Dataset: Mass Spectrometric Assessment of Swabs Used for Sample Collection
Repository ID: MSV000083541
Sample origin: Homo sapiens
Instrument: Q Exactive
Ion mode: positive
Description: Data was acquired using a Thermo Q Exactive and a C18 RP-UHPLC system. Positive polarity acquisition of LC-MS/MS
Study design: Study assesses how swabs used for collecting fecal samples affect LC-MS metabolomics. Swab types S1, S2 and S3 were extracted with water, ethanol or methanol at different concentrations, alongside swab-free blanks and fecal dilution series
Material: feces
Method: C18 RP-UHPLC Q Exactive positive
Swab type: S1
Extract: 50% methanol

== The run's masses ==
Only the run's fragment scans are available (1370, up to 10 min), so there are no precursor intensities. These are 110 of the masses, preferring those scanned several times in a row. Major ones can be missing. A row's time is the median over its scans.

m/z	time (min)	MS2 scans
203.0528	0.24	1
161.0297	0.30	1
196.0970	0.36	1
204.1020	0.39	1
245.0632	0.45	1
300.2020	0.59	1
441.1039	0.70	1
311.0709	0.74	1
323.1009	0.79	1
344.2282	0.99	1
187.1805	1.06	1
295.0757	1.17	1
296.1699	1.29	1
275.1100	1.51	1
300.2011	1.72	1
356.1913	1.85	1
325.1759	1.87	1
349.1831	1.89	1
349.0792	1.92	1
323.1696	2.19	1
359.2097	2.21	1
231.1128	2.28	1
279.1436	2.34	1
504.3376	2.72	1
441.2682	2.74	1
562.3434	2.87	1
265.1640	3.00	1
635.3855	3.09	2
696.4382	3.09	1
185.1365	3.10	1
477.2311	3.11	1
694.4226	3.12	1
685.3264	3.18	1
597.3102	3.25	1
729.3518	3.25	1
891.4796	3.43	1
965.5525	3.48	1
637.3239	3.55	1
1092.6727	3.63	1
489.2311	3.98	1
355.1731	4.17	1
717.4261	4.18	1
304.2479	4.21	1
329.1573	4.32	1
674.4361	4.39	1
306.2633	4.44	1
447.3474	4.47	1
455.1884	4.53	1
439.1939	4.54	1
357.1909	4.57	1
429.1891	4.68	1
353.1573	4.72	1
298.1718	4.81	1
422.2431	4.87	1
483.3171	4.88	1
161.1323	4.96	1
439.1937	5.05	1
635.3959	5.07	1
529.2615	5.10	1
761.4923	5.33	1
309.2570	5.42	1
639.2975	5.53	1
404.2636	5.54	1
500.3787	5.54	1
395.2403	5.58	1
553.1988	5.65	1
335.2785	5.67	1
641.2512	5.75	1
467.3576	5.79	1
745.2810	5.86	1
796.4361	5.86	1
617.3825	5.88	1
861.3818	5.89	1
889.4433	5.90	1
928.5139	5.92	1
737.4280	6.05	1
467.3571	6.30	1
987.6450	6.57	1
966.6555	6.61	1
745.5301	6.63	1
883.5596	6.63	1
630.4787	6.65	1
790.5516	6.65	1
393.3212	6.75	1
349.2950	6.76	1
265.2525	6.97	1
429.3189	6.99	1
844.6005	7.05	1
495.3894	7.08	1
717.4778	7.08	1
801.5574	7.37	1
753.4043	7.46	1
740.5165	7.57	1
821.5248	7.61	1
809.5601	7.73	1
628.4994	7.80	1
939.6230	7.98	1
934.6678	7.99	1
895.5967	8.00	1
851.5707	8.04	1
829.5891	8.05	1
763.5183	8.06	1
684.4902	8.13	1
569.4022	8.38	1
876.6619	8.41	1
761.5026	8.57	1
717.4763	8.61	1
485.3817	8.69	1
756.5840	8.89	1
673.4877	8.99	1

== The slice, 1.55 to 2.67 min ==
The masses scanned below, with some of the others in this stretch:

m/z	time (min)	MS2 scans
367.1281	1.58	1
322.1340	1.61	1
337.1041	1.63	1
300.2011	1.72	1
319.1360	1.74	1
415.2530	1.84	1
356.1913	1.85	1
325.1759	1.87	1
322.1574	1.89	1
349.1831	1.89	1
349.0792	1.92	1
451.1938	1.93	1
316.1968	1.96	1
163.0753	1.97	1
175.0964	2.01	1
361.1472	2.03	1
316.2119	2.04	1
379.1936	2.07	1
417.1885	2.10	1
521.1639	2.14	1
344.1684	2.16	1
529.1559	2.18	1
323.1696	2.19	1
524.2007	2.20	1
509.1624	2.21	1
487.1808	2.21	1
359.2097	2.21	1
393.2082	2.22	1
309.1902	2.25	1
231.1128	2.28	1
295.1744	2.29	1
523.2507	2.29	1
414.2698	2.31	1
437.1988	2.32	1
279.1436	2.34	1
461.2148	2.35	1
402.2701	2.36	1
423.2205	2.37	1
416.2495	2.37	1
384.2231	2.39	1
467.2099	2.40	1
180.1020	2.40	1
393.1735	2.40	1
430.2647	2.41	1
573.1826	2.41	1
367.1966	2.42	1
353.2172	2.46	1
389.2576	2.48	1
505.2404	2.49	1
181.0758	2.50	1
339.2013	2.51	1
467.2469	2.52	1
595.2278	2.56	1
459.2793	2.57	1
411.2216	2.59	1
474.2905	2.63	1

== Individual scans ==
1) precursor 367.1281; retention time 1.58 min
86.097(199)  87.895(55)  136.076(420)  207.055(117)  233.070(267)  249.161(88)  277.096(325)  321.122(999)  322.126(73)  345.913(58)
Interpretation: Precursor loses CH2O2 to 321.122. Low-mass fragments fit 136.076 C8H10NO+, 86.097 C5H12N+. Commonly read as 136.076 (tyrosine immonium), 86.097 (leucine or isoleucine immonium), though other structures fit. Ranked ion formulas (unconfirmed): C12H23N4O7S+ 0.26. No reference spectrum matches.

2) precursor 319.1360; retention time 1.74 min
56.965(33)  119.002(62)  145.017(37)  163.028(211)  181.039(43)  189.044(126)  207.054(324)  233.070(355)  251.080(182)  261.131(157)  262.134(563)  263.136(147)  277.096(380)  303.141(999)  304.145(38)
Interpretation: The ion is C12H24NaO8+. This ion alone may not settle the call. Some main peaks are unassigned, so the spectrum may be mixed.

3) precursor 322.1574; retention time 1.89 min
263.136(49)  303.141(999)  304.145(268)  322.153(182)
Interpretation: Ranked ion formulas (unconfirmed): C16H24N3O2S+ 0.35. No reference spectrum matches.

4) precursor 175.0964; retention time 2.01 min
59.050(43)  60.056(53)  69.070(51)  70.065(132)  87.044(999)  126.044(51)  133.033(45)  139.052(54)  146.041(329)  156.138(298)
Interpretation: Low-mass fragments fit 87.044 C4H7O2+, 70.065 C4H8N+, 69.070 C5H9+. No formula scored well. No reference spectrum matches.

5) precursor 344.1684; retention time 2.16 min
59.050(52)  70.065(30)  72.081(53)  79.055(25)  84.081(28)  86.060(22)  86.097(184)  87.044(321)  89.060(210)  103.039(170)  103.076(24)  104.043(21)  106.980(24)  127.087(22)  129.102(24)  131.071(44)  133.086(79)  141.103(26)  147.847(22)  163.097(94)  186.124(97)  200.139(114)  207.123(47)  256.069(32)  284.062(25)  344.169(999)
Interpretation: Low-mass fragments fit 163.097 C7H15O4+, 141.103 C7H13N2O+, 131.071 C6H11O3+, 127.087 C6H11N2O+, 103.076 C5H11O2+, 103.039 C4H7O3+, 89.060 C4H9O2+, 87.044 C4H7O2+, 86.097 C5H12N+, 86.060 C4H8NO+, 84.081 C5H10N+, 79.055 C6H7+, 72.081 C4H10N+, 70.065 C4H8N+, 59.050 C3H7O+. Commonly read as 89.060 (polyethylene glycol unit), 86.097 (leucine or isoleucine immonium), though other structures fit. No formula scored well. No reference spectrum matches.

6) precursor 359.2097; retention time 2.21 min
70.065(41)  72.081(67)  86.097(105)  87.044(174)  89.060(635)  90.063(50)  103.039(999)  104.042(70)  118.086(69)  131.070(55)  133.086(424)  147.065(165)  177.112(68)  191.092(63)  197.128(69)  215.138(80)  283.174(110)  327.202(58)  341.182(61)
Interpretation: Low-mass fragments fit 147.065 C6H11O4+, 131.070 C6H11O3+, 118.086 C5H12NO2+, 103.039 C4H7O3+, 89.060 C4H9O2+, 87.044 C4H7O2+, 86.097 C5H12N+, 72.081 C4H10N+. Commonly read as 89.060 (polyethylene glycol unit), though other structures fit. No formula scored well. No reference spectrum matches.

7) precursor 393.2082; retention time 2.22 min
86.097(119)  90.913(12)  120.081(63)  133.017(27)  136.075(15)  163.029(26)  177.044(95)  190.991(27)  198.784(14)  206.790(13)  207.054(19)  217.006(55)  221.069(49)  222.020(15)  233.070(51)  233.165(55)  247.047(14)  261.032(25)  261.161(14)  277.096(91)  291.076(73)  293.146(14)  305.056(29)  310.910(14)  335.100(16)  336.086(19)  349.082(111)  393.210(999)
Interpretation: Low-mass fragments fit 120.081 C8H10N+, 86.097 C5H12N+. Commonly read as 120.081 (phenylalanine immonium), 86.097 (leucine or isoleucine immonium), though other structures fit. No formula scored well. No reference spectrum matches.

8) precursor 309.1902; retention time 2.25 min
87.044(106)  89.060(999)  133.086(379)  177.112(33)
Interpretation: C14H29O7+; most likely C14H28O7 as [M+H]+. No structure assigned. (p = 0.91).
Candidates, with the chance of each: 0.41 21-Crown-7, C1COCCOCCOCCOCCOCCOCCO1 as [M+H]+; 0.40 heptaethylene glycol, OCCOCCOCCOCCOCCOCCOCCO as [M+H-H2O]+; 0.19 something else
Peak assignments: 89.060 C4H9O2+; 87.044 C4H7O2+

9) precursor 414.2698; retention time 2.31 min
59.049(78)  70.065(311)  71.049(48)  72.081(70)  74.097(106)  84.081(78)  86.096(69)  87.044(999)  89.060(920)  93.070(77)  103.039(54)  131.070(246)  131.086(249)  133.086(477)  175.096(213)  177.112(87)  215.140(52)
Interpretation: Tentative composition C18H40NO9+. This ion alone may not settle the call. (p = 0.74).
Peak assignments: 175.096 C8H15O4+; 131.086 C10H11+; 131.070 C6H11O3+; 103.039 C4H7O3+; 93.070 C7H9+; 89.060 C4H9O2+; 87.044 C4H7O2+; 86.096 C5H12N+; 84.081 C5H10N+; 74.097 C4H12N+; 72.081 C4H10N+; 71.049 C4H7O+; 70.065 C4H8N+; 59.049 C3H7O+

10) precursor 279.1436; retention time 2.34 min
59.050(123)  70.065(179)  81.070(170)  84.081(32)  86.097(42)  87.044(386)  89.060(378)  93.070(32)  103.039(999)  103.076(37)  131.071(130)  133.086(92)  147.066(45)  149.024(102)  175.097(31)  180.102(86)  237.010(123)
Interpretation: Low-mass fragments fit 131.071 C6H11O3+, 103.039 C4H7O3+, 89.060 C4H9O2+, 87.044 C4H7O2+, 81.070 C6H9+, 70.065 C4H8N+, 59.050 C3H7O+. Commonly read as 89.060 (polyethylene glycol unit), 70.065 (proline immonium), though other structures fit. No formula scored well. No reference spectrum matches.

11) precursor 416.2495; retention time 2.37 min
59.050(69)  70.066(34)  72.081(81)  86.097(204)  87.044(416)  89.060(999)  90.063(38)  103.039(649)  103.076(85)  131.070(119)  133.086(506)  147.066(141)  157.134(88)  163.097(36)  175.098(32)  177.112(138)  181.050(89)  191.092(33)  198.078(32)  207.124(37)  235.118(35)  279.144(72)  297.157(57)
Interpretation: The ion is C17H38NO10+. (p = 0.93).
Peak assignments: 181.050 C9H9O4+; 147.066 C6H11O4+; 131.070 C6H11O3+; 103.076 C5H11O2+; 103.039 C4H7O3+; 89.060 C4H9O2+; 87.044 C4H7O2+; 59.050 C3H7O+

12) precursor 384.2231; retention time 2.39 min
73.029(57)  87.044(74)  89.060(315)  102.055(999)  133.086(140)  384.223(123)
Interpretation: C16H34NO9+; most likely C16H33NO9 as [M+H]+. No structure assigned. (p = 0.99).
Candidates for C16H33NO9 [M+H]+, with the chance of each: 0.24 CNC(=O)OCCOCCOCCOCCOCCOCCOCCO; 0.12 NC(=O)COCCOCCOCCOCCOCCOCCOCCO (in silico); 0.64 something else
Peak assignments: 384.223 C16H34NO9+ (precursor); 102.055 C4H8NO2+; 89.060 C4H9O2+; 87.044 C4H7O2+; 73.029 C3H5O2+

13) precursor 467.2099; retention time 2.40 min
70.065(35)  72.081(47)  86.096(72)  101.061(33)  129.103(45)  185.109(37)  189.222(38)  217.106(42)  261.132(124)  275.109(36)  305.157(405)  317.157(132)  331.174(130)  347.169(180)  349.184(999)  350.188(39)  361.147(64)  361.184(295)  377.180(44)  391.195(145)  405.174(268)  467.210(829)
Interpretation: Precursor loses C6H10O5 to 305.157. Low-mass fragments fit 86.096 C5H12N+. No formula scored well. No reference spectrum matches.

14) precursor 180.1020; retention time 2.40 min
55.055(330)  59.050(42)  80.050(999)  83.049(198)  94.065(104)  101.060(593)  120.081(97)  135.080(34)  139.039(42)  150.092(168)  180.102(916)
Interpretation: The ion is C10H14NO2+. (p = 1.00).
Candidates for C10H14NO2 [M]+, with the chance of each: 0.29 carboxybutylpyridinium, O=C(O)CCCC[n+]1ccccc1; 0.71 something else
Peak assignments: 180.102 C10H14NO2+ (precursor); 150.092 C9H12NO+ (CH2O lost); 120.081 C8H10N+ (C2H4O2 lost); 101.060 C5H9O2+ (C5H5N lost); 94.065 C6H8N+ (C4H6O2 lost); 83.049 C5H7O+ (C5H7NO lost); 80.050 C5H6N+; 59.050 C3H7O+; 55.055 C4H7+

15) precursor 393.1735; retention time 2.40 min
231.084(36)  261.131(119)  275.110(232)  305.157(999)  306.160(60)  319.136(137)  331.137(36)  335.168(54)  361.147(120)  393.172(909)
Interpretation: Tentative composition C15H30NaO10+. (p = 0.63).
Peak assignments: 393.172 C15H30NaO10+ (precursor); 361.147 C14H26NaO9+ (CH4O lost); 335.168 C13H28NaO8+ (C2H2O2 lost); 319.136 C12H24NaO8+ (C3H6O2 lost); 305.157 C12H26NaO7+ (C3H4O3 lost); 275.110 C10H20NaO7+; 261.131 C10H22NaO6+

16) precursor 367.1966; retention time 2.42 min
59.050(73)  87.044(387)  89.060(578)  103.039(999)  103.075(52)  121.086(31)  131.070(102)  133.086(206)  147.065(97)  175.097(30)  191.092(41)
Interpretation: C16H31O9+; most likely C16H30O9 as [M+H]+. No structure assigned. (p = 0.93).
Candidates for C16H30O9 [M+H]+, with the chance of each: 0.17 O=C1COCCOCCOCCOCCOCCOCCOCCO1 (in silico); 0.83 something else
Peak assignments: 191.092 C8H15O5+; 147.065 C6H11O4+; 131.070 C6H11O3+; 103.075 C5H11O2+; 103.039 C4H7O3+; 89.060 C4H9O2+; 87.044 C4H7O2+; 59.050 C3H7O+

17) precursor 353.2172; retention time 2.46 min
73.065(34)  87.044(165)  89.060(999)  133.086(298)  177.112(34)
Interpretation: The ion is C16H33O8+. (p = 1.00).
Candidates, with the chance of each: 0.40 Octaethylene glycol, OCCOCCOCCOCCOCCOCCOCCOCCO as [M+H-H2O]+; 0.39 1,4,7,10,13,16,19,22-octaoxacyclotetracosane, C1COCCOCCOCCOCCOCCOCCOCCO1 as [M+H]+; 0.21 something else
Peak assignments: 89.060 C4H9O2+; 87.044 C4H7O2+

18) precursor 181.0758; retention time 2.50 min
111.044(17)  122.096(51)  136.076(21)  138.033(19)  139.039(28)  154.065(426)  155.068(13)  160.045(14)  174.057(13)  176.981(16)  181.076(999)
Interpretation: The ion is C12H9N2+. (p = 0.94).
Candidates for C12H8N2 [M+H]+, with the chance of each: 0.37 Phenazine, c1ccc2nc3ccccc3nc2c1; 0.13 1,10-Phenanthroline, c1cnc2c(c1)ccc1cccnc12; 0.50 something else
Peak assignments: 181.076 C12H9N2+ (precursor); 154.065 C11H8N+ (HCN lost)

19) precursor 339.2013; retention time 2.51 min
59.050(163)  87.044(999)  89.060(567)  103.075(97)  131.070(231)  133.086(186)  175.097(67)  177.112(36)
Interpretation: C15H31O8+; most likely C15H30O8 as [M+H]+. No structure assigned. (p = 0.92).
Candidates for C15H30O8 [M+H]+, with the chance of each: 0.32 COCCOCCOCCOCCOCCOCCC(=O)OC; 0.68 something else
Peak assignments: 175.097 C8H15O4+; 131.070 C6H11O3+; 103.075 C5H11O2+; 89.060 C4H9O2+; 87.044 C4H7O2+; 59.050 C3H7O+

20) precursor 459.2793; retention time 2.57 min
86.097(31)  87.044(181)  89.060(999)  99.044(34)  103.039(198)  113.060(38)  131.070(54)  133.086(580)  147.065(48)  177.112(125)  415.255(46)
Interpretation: Likely decaethylene glycol, OCCOCCOCCOCCOCCOCCOCCOCCOCCOCCO (C20H42O11, [M+H]+). (p = 0.78).
Candidates for C20H42O11 [M+H]+, with the chance of each: 0.78 decaethylene glycol, OCCOCCOCCOCCOCCOCCOCCOCCOCCOCCO; 0.22 something else
Peak assignments: 415.255 C18H39O10+ (C2H4O lost); 147.065 C6H11O4+; 131.070 C6H11O3+; 103.039 C4H7O3+; 89.060 C4H9O2+; 87.044 C4H7O2+

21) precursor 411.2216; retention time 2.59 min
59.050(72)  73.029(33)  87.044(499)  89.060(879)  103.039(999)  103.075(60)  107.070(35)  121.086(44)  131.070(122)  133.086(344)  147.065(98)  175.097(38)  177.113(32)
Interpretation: C18H35O10+; most likely C18H34O10 as [M+H]+. No structure assigned. (p = 0.91).
Candidates for C18H34O10 [M+H]+, with the chance of each: 0.15 O=C1COCCOCCOCCOCCOCCOCCOCCOCCO1 (in silico); 0.85 something else
Peak assignments: 147.065 C6H11O4+; 131.070 C6H11O3+; 121.086 C5H13O3+; 103.075 C5H11O2+; 103.039 C4H7O3+; 89.060 C4H9O2+; 87.044 C4H7O2+; 59.050 C3H7O+

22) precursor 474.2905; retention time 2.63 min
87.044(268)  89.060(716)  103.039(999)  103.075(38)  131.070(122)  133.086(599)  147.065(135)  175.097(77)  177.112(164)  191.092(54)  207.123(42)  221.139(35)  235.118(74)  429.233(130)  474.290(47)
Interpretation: C20H44NO11+; most likely C20H40O11 as [M+NH4]+. No structure assigned. (p = 0.98).
Candidates for C20H40O11 [M+NH4]+, with the chance of each: 0.19 CCOC(=O)COCCOCCOCCOCCOCCOCCOCCOCCO (in silico); 0.81 something else
Peak assignments: 474.290 C20H44NO11+ (precursor); 429.233 C18H37O11+ (C2H7N lost); 235.118 C10H19O6+; 207.123 C9H19O5+; 191.092 C8H15O5+; 175.097 C8H15O4+; 147.065 C6H11O4+; 131.070 C6H11O3+; 103.039 C4H7O3+; 89.060 C4H9O2+; 87.044 C4H7O2+

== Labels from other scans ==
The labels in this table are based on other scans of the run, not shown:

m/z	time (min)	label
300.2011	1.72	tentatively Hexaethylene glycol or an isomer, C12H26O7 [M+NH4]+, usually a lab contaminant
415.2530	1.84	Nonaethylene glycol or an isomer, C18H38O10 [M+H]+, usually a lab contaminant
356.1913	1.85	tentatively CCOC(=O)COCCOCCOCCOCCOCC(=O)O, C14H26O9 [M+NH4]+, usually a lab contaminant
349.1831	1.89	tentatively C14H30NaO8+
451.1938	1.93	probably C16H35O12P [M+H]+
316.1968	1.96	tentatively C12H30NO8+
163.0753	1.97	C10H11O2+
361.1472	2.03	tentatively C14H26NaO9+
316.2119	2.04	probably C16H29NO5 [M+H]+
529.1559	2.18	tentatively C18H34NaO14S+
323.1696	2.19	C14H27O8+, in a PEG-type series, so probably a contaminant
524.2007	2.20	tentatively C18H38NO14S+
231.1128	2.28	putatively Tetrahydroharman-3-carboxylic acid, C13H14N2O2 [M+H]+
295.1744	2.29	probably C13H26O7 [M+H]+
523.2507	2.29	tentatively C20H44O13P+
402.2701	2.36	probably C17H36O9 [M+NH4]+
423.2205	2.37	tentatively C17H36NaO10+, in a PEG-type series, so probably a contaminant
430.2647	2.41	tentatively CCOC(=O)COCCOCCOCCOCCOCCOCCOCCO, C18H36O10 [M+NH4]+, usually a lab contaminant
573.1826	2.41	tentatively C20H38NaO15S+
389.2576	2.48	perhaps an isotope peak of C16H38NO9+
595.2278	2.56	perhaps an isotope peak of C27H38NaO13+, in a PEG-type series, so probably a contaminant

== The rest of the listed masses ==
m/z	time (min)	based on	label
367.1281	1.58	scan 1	unknown
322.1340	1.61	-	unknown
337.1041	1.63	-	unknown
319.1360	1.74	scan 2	probably C12H24NaO8+ (the spectrum may be mixed)
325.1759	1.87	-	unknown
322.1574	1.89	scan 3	unknown
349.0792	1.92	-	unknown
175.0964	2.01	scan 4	unknown
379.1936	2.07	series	probably an ethoxylated polymer, in a series 44.026 Da apart in neutral mass
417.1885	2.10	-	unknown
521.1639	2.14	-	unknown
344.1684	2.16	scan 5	unknown
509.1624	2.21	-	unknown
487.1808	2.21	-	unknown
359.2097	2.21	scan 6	unknown
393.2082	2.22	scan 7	unknown
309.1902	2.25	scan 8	probably C14H28O7 [M+H]+
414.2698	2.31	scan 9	tentatively C18H40NO9+
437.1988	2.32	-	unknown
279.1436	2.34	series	probably an ethoxylated polymer, in a series 44.026 Da apart in neutral mass
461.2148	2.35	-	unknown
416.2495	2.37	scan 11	C17H38NO10+
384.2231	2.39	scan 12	probably C16H33NO9 [M+H]+
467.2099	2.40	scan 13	unknown
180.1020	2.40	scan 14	C10H14NO2+
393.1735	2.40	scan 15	tentatively C15H30NaO10+
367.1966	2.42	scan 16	probably C16H30O9 [M+H]+, in a PEG-type series, so probably a contaminant
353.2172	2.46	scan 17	C16H33O8+
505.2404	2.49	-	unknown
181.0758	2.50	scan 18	C12H9N2+
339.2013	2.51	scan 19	probably C15H30O8 [M+H]+
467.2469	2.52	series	probably an ethoxylated polymer, in a series 44.026 Da apart in neutral mass
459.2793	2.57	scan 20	likely decaethylene glycol, C20H42O11 [M+H]+, usually a lab contaminant
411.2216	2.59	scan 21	probably C18H34O10 [M+H]+, in a PEG-type series, so probably a contaminant
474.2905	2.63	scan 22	probably C20H40O11 [M+NH4]+, in a PEG-type series, so probably a contaminant